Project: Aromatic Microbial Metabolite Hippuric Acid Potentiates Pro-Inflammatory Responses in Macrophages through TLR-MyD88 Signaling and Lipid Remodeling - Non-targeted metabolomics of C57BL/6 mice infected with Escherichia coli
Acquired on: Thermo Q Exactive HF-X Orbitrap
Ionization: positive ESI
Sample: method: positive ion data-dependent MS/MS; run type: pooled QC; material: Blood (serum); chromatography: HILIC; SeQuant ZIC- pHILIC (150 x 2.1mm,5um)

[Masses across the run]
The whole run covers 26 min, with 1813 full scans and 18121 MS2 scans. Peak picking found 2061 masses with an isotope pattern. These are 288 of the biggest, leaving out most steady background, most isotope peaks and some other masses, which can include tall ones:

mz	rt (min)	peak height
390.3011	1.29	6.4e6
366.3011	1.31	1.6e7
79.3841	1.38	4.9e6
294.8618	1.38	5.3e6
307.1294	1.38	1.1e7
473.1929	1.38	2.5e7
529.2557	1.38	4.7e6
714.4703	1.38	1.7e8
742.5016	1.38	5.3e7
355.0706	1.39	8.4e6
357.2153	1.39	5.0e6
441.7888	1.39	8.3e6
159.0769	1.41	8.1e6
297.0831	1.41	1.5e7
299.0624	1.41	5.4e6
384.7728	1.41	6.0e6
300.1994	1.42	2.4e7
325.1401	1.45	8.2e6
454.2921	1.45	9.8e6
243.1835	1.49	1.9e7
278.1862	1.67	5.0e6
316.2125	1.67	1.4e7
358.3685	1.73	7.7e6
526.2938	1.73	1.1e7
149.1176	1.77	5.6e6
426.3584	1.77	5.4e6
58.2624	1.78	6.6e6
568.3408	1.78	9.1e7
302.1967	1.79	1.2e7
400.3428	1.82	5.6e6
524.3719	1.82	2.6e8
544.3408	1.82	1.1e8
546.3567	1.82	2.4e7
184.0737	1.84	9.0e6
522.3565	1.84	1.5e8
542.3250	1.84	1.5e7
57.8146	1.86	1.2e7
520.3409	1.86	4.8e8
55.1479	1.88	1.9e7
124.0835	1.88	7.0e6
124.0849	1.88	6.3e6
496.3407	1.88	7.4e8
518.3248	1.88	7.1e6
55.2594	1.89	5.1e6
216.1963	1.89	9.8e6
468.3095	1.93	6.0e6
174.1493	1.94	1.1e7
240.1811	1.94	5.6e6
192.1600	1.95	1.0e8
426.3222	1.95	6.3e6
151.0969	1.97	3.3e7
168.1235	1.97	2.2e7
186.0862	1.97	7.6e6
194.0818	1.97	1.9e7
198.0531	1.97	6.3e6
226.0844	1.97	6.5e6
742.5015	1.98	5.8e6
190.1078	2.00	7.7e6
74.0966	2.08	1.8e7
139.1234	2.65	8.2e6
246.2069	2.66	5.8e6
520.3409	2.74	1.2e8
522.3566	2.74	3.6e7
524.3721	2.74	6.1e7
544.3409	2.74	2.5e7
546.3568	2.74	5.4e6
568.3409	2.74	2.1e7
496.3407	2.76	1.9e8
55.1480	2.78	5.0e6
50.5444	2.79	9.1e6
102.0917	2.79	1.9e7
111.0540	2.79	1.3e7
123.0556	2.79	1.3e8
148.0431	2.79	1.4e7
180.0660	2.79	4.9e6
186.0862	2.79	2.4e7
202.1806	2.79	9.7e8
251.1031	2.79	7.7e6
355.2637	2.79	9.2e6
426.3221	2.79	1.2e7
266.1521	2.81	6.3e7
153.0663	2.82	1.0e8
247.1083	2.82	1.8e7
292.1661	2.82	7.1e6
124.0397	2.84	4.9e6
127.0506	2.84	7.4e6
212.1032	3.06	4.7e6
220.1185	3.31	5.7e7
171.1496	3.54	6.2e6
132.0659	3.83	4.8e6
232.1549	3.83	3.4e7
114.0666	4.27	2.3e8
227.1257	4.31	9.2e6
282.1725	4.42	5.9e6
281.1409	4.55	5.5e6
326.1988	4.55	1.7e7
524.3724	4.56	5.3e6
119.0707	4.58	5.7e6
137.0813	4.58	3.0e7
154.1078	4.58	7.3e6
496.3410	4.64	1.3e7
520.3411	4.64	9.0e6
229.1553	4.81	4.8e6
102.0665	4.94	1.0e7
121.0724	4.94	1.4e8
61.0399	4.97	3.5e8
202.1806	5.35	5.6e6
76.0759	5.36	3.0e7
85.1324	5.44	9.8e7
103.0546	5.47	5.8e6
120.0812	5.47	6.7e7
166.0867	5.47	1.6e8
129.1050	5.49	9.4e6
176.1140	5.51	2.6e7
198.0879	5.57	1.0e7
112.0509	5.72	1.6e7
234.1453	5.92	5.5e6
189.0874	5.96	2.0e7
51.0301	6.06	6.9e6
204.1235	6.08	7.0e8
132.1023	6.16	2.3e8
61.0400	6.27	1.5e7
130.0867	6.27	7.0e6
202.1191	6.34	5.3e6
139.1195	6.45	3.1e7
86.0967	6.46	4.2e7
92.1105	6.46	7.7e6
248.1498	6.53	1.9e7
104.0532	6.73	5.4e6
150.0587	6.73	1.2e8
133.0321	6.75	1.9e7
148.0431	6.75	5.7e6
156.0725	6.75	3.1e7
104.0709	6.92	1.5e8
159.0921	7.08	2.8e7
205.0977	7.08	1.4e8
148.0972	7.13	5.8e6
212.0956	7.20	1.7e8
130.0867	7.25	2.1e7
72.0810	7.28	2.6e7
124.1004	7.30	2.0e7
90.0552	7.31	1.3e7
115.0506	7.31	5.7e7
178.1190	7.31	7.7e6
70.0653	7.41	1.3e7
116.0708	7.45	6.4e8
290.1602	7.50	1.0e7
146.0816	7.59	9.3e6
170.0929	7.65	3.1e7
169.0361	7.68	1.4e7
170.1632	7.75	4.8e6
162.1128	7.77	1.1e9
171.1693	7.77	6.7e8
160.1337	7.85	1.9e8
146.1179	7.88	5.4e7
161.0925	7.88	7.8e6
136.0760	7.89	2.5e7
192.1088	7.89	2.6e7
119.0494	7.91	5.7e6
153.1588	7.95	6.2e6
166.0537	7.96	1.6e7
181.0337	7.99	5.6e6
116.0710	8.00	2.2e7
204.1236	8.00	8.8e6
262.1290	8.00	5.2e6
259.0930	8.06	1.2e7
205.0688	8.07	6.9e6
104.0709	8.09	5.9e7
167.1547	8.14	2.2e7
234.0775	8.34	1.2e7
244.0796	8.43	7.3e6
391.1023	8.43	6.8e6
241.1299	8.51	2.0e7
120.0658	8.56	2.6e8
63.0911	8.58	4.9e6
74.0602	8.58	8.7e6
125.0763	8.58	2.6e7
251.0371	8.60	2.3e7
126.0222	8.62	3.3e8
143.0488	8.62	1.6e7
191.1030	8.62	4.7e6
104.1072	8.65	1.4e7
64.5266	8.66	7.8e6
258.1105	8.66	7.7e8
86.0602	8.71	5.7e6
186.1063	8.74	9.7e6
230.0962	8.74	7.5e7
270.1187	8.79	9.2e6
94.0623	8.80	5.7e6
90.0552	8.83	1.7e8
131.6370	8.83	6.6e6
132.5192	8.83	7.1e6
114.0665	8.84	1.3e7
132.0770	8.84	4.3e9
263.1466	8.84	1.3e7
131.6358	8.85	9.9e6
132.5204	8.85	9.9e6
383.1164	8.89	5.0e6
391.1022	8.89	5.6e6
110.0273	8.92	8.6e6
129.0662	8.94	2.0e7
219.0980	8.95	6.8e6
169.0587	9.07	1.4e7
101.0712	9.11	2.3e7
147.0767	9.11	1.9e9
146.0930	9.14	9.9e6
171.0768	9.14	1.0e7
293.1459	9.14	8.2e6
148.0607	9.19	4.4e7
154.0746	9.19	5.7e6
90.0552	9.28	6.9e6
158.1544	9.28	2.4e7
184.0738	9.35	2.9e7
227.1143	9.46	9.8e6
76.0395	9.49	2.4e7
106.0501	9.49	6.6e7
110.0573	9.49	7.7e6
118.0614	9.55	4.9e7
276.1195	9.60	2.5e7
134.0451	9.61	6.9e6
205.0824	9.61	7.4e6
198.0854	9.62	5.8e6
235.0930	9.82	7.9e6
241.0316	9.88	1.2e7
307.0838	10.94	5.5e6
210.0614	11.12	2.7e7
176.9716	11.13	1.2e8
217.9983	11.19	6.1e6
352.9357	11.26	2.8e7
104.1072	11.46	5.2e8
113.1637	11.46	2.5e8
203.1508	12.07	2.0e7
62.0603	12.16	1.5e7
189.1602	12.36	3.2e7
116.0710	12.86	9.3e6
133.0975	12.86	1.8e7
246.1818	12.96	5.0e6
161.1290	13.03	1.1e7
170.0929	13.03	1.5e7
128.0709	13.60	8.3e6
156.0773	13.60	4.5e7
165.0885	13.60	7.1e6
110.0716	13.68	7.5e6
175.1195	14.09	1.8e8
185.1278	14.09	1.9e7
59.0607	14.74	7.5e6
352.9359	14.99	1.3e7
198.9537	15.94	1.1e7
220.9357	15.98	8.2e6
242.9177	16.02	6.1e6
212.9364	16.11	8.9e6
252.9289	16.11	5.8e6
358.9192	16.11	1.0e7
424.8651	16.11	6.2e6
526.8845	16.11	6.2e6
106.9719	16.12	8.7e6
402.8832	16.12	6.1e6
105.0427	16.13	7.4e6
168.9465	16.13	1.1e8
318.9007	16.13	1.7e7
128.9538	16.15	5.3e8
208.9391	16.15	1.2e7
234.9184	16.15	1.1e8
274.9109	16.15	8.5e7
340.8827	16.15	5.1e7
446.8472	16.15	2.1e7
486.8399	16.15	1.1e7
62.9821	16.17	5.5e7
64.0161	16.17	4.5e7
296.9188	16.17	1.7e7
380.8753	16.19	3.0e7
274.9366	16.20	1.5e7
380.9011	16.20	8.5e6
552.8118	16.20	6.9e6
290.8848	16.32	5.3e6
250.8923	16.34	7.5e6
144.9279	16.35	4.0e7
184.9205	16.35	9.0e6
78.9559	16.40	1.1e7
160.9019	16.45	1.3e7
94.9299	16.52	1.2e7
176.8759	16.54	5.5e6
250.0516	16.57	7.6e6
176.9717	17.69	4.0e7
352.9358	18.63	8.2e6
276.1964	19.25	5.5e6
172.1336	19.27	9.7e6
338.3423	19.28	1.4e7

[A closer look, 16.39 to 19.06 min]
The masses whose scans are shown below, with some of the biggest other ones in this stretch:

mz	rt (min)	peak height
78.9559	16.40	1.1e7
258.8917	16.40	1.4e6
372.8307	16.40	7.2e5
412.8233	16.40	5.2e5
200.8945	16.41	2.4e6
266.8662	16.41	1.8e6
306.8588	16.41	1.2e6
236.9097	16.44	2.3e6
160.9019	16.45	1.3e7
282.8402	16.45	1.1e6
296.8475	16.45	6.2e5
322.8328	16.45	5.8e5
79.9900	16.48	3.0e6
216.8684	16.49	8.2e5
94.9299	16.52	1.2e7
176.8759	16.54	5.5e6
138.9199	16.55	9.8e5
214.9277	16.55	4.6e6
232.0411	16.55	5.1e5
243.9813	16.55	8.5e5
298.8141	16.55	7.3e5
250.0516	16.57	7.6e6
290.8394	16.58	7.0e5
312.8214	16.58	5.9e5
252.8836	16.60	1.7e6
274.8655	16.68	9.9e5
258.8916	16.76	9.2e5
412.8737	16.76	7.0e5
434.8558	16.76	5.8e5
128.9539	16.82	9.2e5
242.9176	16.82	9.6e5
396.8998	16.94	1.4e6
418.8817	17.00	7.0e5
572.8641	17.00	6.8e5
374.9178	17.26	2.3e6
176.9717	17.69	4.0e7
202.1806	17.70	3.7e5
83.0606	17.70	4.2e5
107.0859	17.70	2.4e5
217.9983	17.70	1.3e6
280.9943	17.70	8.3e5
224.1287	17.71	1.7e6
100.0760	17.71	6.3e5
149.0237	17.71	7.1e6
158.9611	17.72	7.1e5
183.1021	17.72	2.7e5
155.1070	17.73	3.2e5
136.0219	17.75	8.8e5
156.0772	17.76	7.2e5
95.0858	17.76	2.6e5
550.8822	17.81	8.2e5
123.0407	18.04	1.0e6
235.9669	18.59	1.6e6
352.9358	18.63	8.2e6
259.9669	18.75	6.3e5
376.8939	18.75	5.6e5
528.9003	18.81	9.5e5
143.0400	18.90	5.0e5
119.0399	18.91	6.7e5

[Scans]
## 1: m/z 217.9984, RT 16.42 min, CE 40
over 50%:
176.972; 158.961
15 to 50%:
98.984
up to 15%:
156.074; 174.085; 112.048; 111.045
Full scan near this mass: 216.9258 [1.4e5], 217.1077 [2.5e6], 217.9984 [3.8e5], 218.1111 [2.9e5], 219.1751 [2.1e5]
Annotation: Tentative composition C3H10NO6P2+. Class: Organic phosphonic acids and derivatives.
Assigned peaks:
- 158.961 CH5O5P2+ loss of C2H5NO
- 176.972 CH7O6P2+ loss of C2H3N

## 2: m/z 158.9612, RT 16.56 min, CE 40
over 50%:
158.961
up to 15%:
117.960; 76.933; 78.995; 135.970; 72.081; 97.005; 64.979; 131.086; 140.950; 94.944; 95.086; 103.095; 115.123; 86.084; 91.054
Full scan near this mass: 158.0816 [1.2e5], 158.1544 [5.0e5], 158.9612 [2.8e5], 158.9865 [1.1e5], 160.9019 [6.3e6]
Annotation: Composition CH5O5P2+; not identified further. This ion alone may not settle the call.

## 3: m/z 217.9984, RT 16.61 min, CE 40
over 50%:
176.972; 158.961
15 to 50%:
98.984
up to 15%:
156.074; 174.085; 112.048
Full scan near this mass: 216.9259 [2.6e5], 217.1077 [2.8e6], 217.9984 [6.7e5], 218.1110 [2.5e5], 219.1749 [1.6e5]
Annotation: Tentative composition C3H10NO6P2+. Class: Organic phosphonic acids and derivatives.
Assigned peaks:
- 158.961 CH5O5P2+ loss of C2H5NO
- 176.972 CH7O6P2+ loss of C2H3N

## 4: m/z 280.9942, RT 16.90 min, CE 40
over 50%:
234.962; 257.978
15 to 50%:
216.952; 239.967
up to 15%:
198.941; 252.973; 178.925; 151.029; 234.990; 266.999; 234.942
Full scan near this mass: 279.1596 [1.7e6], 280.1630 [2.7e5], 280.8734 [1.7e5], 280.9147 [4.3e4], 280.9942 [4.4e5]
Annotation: Reads as inorganic or metal-containing ion.

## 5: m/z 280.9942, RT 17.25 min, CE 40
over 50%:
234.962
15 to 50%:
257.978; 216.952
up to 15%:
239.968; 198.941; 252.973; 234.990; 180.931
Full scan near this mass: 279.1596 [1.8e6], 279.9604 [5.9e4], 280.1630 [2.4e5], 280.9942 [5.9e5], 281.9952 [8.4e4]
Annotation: Reads as inorganic or metal-containing ion.

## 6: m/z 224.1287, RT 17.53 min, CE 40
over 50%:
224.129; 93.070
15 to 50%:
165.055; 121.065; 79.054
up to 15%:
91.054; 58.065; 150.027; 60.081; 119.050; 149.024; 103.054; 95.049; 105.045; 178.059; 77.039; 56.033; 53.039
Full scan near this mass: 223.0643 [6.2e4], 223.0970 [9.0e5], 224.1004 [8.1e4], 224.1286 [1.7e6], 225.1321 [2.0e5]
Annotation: Composition C12H18NO3+; not identified further.
Ranked candidates for C12H18NO3 [M]+:
- tyrosine betaine, C[N+](C)(C)C(Cc1ccc(O)cc1)C(=O)O: 0.10
- C[N+](C)(C)CC(OC(=O)O)c1ccccc1 (in silico): 0.05
- not listed: 0.85
Assigned peaks:
- 58.065 C3H8N+ loss of C9H10O3
- 60.081 C3H10N+ loss of C9H8O3
- 79.054 C6H7+ loss of C6H11NO3
- 91.054 C7H7+ loss of C5H11NO3
- 93.070 C7H9+ loss of C5H9NO3
- 95.049 C6H7O+ loss of C6H11NO2
- 103.054 C8H7+ loss of C4H11NO3
- 119.050 C8H7O+ loss of C4H11NO2
- 121.065 C8H9O+ loss of C4H9NO2
- 165.055 C9H9O3+ loss of C3H9N
- 224.129 C12H18NO3+ precursor

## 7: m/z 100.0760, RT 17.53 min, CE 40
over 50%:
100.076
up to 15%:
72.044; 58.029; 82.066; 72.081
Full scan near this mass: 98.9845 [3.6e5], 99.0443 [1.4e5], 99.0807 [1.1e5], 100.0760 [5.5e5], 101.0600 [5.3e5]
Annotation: Composition C5H10NO+; not identified further.
Assigned peaks:
- 58.029 C2H4NO+ loss of C3H6
- 72.044 C3H6NO+ loss of C2H4
- 72.081 C4H10N+ loss of CO
- 82.066 C5H8N+ loss of H2O
- 100.076 C5H10NO+ precursor

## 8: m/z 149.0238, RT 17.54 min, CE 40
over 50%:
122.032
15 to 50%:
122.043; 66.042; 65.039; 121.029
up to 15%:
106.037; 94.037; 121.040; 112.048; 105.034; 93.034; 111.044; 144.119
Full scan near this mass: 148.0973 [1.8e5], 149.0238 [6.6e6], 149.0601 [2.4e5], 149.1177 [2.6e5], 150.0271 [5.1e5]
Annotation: Tentative composition C8H5O3+. Some main peaks are unassigned, so the spectrum may be mixed.

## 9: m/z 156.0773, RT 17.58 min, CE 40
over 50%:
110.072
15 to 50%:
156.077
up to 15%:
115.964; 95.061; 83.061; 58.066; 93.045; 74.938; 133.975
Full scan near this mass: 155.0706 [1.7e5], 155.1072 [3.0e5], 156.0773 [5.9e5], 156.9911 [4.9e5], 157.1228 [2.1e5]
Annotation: histidine, C6H9N3O2, [M+H]+, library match (level 2). SMILES C(=O)(O)C(N)Cc1cnc[nH]1 Stereochemistry is not determined.
Assigned peaks:
- 83.061 C4H7N2+ (piece *Cc1cnc[nH]1)
- 93.045 C5H5N2+ loss of CH5NO2
- 95.061 C5H7N2+ loss of CH3NO2
- 110.072 C5H8N3+ histidine immonium
- 156.077 C6H10N3O2+ precursor

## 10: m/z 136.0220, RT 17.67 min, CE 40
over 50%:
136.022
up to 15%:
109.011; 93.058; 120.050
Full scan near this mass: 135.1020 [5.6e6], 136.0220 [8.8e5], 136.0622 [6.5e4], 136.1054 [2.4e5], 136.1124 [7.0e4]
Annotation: Composition C7H6NS+; not identified further.
Assigned peaks:
- 109.011 C6H5S+ loss of HCN
- 136.022 C7H6NS+ precursor

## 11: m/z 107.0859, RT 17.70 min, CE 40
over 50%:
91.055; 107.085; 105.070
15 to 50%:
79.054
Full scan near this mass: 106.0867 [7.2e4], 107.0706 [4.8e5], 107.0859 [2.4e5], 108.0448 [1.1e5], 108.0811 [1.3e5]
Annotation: Composition C8H11+; not identified further.
Ranked candidates for C8H12O [M+H-H2O]+:
- 2,5-dimethylcyclohexa-2,4-dien-1-ol, CC1=CC=C(C)C(O)C1: 0.07
- 1,5-dimethylcyclohexa-2,4-dien-1-ol, CC1=CC=CC(C)(O)C1: 0.06
- 1,4-dimethylcyclohexa-2,4-dien-1-ol, CC1=CCC(C)(O)C=C1: 0.05
- not listed: 0.82
Assigned peaks:
- 79.054 C6H7+ loss of C2H4
- 91.055 C7H7+ loss of CH4
- 107.085 C8H11+ precursor

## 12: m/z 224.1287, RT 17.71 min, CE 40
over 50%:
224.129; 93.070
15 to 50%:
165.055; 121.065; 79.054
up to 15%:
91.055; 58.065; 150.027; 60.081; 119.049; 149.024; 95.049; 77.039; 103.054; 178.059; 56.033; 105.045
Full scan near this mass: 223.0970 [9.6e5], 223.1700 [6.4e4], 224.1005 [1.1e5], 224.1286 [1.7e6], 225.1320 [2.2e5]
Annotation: Composition C12H18NO3+; not identified further.
Ranked candidates for C12H18NO3 [M]+:
- tyrosine betaine, C[N+](C)(C)C(Cc1ccc(O)cc1)C(=O)O: 0.10
- C[N+](C)(C)CC(OC(=O)O)c1ccccc1 (in silico): 0.05
- not listed: 0.85
Assigned peaks:
- 58.065 C3H8N+ loss of C9H10O3
- 60.081 C3H10N+ loss of C9H8O3
- 77.039 C6H5+ loss of C6H13NO3
- 79.054 C6H7+ loss of C6H11NO3
- 91.055 C7H7+ loss of C5H11NO3
- 93.070 C7H9+ loss of C5H9NO3
- 95.049 C6H7O+ loss of C6H11NO2
- 103.054 C8H7+ loss of C4H11NO3
- 119.049 C8H7O+ loss of C4H11NO2
- 121.065 C8H9O+ loss of C4H9NO2
- 165.055 C9H9O3+ loss of C3H9N
- 224.129 C12H18NO3+ precursor

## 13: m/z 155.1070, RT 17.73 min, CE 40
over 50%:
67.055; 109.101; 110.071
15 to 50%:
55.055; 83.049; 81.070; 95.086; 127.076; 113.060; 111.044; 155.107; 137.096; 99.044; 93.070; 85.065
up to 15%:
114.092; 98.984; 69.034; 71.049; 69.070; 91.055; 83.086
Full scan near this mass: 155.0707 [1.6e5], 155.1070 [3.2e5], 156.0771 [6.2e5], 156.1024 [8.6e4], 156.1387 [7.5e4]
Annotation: Likely formula C9H14O2 ([M+H]+, ion C9H15O2+).
Assigned peaks:
- 55.055 C4H7+ loss of C5H8O2
- 67.055 C5H7+ loss of C4H8O2
- 69.034 C4H5O+ loss of C5H10O
- 69.070 C5H9+ loss of C4H6O2
- 71.049 C4H7O+ loss of C5H8O
- 81.070 C6H9+ loss of C3H6O2
- 83.049 C5H7O+ loss of C4H8O
- 83.086 C6H11+ loss of C3H4O2
- 85.065 C5H9O+ loss of C4H6O
- 91.055 C7H7+
- 93.070 C7H9+ loss of C2H6O2
- 95.086 C7H11+ loss of C2H4O2
- 99.044 C5H7O2+ loss of C4H8
- 109.101 C8H13+ loss of CH2O2
- 111.044 C6H7O2+ loss of C3H8
- 113.060 C6H9O2+ loss of C3H6
- 127.076 C7H11O2+ loss of C2H4
- 137.096 C9H13O+ loss of H2O
- 155.107 C9H15O2+ precursor

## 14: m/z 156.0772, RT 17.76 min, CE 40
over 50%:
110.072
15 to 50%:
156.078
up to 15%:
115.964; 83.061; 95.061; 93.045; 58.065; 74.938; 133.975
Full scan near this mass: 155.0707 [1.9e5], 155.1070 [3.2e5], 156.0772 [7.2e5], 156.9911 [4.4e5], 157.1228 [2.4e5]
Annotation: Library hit: histidine; C6H9N3O2; [M+H]+; O=C(O)C(N)Cc1cnc[nH]1.
Assigned peaks:
- 83.061 C4H7N2+ (piece *Cc1cnc[nH]1)
- 93.045 C5H5N2+ loss of CH5NO2
- 95.061 C5H7N2+ loss of CH3NO2
- 110.072 C5H8N3+ histidine immonium
- 156.078 C6H10N3O2+ precursor

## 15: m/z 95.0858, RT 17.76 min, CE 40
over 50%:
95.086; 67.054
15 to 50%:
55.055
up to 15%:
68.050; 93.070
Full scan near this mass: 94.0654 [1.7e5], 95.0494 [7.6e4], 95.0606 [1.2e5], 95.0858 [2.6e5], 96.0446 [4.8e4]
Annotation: Composition C7H11+; not identified further.
Assigned peaks:
- 55.055 C4H7+ loss of C3H4
- 67.054 C5H7+ loss of C2H4
- 95.086 C7H11+ precursor

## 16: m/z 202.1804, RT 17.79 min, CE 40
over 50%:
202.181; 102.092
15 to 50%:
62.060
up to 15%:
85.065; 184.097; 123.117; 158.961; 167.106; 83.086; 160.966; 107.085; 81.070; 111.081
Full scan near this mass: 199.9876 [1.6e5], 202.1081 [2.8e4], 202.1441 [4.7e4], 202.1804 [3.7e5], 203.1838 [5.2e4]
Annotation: 4-Hydroxy-1-(2-hydroxyethyl)-2,2,6,6-tetramethylpiperidine, C11H23NO2, [M+H]+, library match (level 2). SMILES C1(C)(C)CC(O)CC(C)(C)N1CCO.
Assigned peaks:
- 62.060 C2H8NO+ loss of C9H16O
- 81.070 C6H9+
- 83.086 C6H11+ loss of C5H13NO2
- 85.065 C5H9O+ loss of C6H15NO
- 102.092 C5H12NO+ loss of C6H12O
- 123.117 C9H15+
- 202.181 C11H24NO2+ precursor

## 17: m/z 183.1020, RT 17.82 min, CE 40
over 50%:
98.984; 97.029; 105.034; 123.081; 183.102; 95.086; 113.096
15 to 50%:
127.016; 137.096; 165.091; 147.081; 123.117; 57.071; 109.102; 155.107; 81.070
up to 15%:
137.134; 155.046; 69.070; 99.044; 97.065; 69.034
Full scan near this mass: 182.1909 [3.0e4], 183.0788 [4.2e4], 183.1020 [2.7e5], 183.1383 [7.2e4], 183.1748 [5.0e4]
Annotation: Composition C10H15O3+; not identified further.
Assigned peaks:
- 57.071 C4H9+ loss of C6H6O3
- 69.034 C4H5O+ loss of C6H10O2
- 69.070 C5H9+ loss of C5H6O3
- 81.070 C6H9+ loss of C4H6O3
- 95.086 C7H11+ loss of C3H4O3
- 97.029 C5H5O2+ loss of C5H10O
- 97.065 C6H9O+ loss of C4H6O2
- 99.044 C5H7O2+ loss of C5H8O
- 105.034 C7H5O+
- 109.102 C8H13+ loss of C2H2O3
- 113.096 C7H13O+ loss of C3H2O2
- 123.081 C8H11O+ loss of C2H4O2
- 137.096 C9H13O+ loss of CH2O2
- 147.081 C10H11O+ loss of 2 H2O
- 155.107 C9H15O2+ loss of CO
- 165.091 C10H13O2+ loss of H2O
- 183.102 C10H15O3+ precursor

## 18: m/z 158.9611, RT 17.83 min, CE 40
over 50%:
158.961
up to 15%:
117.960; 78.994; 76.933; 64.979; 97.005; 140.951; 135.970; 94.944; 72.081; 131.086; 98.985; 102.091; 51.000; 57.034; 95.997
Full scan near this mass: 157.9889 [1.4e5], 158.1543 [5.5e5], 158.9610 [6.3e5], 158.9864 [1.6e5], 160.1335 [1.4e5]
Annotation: Composition CH5O5P2+; not identified further. This ion alone may not settle the call.

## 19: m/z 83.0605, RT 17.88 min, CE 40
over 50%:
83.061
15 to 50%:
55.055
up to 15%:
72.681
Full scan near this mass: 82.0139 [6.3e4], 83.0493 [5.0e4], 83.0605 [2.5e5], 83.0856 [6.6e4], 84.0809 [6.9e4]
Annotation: Composition C4H7N2+; not identified further. A better scan would help confirm this.

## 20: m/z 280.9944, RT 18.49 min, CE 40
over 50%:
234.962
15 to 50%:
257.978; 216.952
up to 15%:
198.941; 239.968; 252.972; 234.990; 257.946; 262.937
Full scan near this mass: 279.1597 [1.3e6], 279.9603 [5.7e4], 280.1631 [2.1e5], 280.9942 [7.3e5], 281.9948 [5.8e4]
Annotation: Reads as inorganic or metal-containing ion.

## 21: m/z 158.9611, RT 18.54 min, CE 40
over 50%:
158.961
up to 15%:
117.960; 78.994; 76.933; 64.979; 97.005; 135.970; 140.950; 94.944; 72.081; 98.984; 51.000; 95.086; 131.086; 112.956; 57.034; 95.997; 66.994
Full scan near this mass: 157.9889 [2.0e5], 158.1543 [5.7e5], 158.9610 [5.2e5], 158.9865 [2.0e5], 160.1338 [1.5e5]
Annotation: Composition CH5O5P2+; not identified further. This ion alone may not settle the call.

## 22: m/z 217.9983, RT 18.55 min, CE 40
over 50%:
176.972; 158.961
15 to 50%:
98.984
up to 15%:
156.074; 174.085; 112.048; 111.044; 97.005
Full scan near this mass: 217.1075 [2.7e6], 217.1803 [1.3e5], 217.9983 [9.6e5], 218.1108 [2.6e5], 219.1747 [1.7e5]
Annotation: Tentative composition C3H10NO6P2+. Class: Organic phosphonic acids and derivatives.
Assigned peaks:
- 158.961 CH5O5P2+ loss of C2H5NO
- 176.972 CH7O6P2+ loss of C2H3N

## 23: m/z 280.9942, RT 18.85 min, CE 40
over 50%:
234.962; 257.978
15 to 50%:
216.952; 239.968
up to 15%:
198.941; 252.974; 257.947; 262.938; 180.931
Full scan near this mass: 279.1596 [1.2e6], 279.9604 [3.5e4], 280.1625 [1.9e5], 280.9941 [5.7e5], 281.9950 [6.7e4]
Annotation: Reads as inorganic or metal-containing ion.

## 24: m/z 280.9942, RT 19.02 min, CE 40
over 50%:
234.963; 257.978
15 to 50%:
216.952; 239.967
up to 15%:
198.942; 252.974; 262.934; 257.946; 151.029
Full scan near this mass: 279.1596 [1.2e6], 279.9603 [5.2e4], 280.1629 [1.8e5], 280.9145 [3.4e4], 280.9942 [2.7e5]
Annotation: Reads as inorganic or metal-containing ion.

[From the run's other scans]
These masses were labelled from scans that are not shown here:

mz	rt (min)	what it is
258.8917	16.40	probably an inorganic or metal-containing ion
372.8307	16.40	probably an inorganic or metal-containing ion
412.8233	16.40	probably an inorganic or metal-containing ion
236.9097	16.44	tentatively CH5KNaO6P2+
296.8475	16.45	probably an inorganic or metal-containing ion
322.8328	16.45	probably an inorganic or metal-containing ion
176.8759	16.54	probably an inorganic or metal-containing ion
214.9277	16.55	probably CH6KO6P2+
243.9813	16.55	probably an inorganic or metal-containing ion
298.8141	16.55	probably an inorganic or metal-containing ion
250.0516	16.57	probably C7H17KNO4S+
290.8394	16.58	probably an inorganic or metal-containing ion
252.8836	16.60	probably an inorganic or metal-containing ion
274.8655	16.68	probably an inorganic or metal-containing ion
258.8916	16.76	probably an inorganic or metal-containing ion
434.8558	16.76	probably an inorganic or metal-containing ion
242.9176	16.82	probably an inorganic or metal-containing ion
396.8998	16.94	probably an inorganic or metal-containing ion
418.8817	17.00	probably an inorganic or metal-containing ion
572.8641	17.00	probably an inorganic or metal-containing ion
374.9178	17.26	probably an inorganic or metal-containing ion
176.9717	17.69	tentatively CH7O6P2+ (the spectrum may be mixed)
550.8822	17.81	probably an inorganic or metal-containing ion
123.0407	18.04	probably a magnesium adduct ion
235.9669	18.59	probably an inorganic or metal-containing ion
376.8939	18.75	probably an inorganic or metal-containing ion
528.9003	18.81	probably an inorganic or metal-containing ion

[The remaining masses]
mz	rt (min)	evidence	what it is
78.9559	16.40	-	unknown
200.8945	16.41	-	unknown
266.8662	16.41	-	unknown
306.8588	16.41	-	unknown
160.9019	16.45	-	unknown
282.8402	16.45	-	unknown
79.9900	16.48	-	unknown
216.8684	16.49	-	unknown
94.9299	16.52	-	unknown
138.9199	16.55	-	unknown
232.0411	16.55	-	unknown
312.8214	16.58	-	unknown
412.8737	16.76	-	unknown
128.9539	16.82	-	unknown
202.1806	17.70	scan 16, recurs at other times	putatively 4-Hydroxy-1-(2-hydroxyethyl)-2,2,6,6-tetramethylpiperidine, C11H23NO2 [M+H]+, usually a lab contaminant (perhaps background, or a peak's tail)
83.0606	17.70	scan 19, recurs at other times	probably C4H7N2+ (perhaps background, or a peak's tail)
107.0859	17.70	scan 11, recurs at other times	C8H11+ (perhaps background, or a peak's tail)
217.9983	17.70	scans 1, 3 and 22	tentatively C3H10NO6P2+
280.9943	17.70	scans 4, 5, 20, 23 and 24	probably an inorganic or metal-containing ion
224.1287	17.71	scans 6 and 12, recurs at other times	C12H18NO3+ (perhaps background, or a peak's tail)
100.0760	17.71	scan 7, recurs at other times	C5H10NO+ (perhaps background, or a peak's tail)
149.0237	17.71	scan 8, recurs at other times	tentatively C8H5O3+ (the spectrum may be mixed) (perhaps background, or a peak's tail)
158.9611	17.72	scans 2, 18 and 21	probably CH5O5P2+
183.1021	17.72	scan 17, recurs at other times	C10H15O3+ (perhaps background, or a peak's tail)
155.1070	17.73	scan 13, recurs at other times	probably C9H14O2 [M+H]+ (perhaps background, or a peak's tail)
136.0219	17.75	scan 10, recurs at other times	C7H6NS+ (perhaps background, or a peak's tail)
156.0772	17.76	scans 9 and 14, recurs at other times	putatively histidine, C6H9N3O2 [M+H]+ (perhaps background, or a peak's tail)
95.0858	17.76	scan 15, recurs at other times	C7H11+ (perhaps background, or a peak's tail)
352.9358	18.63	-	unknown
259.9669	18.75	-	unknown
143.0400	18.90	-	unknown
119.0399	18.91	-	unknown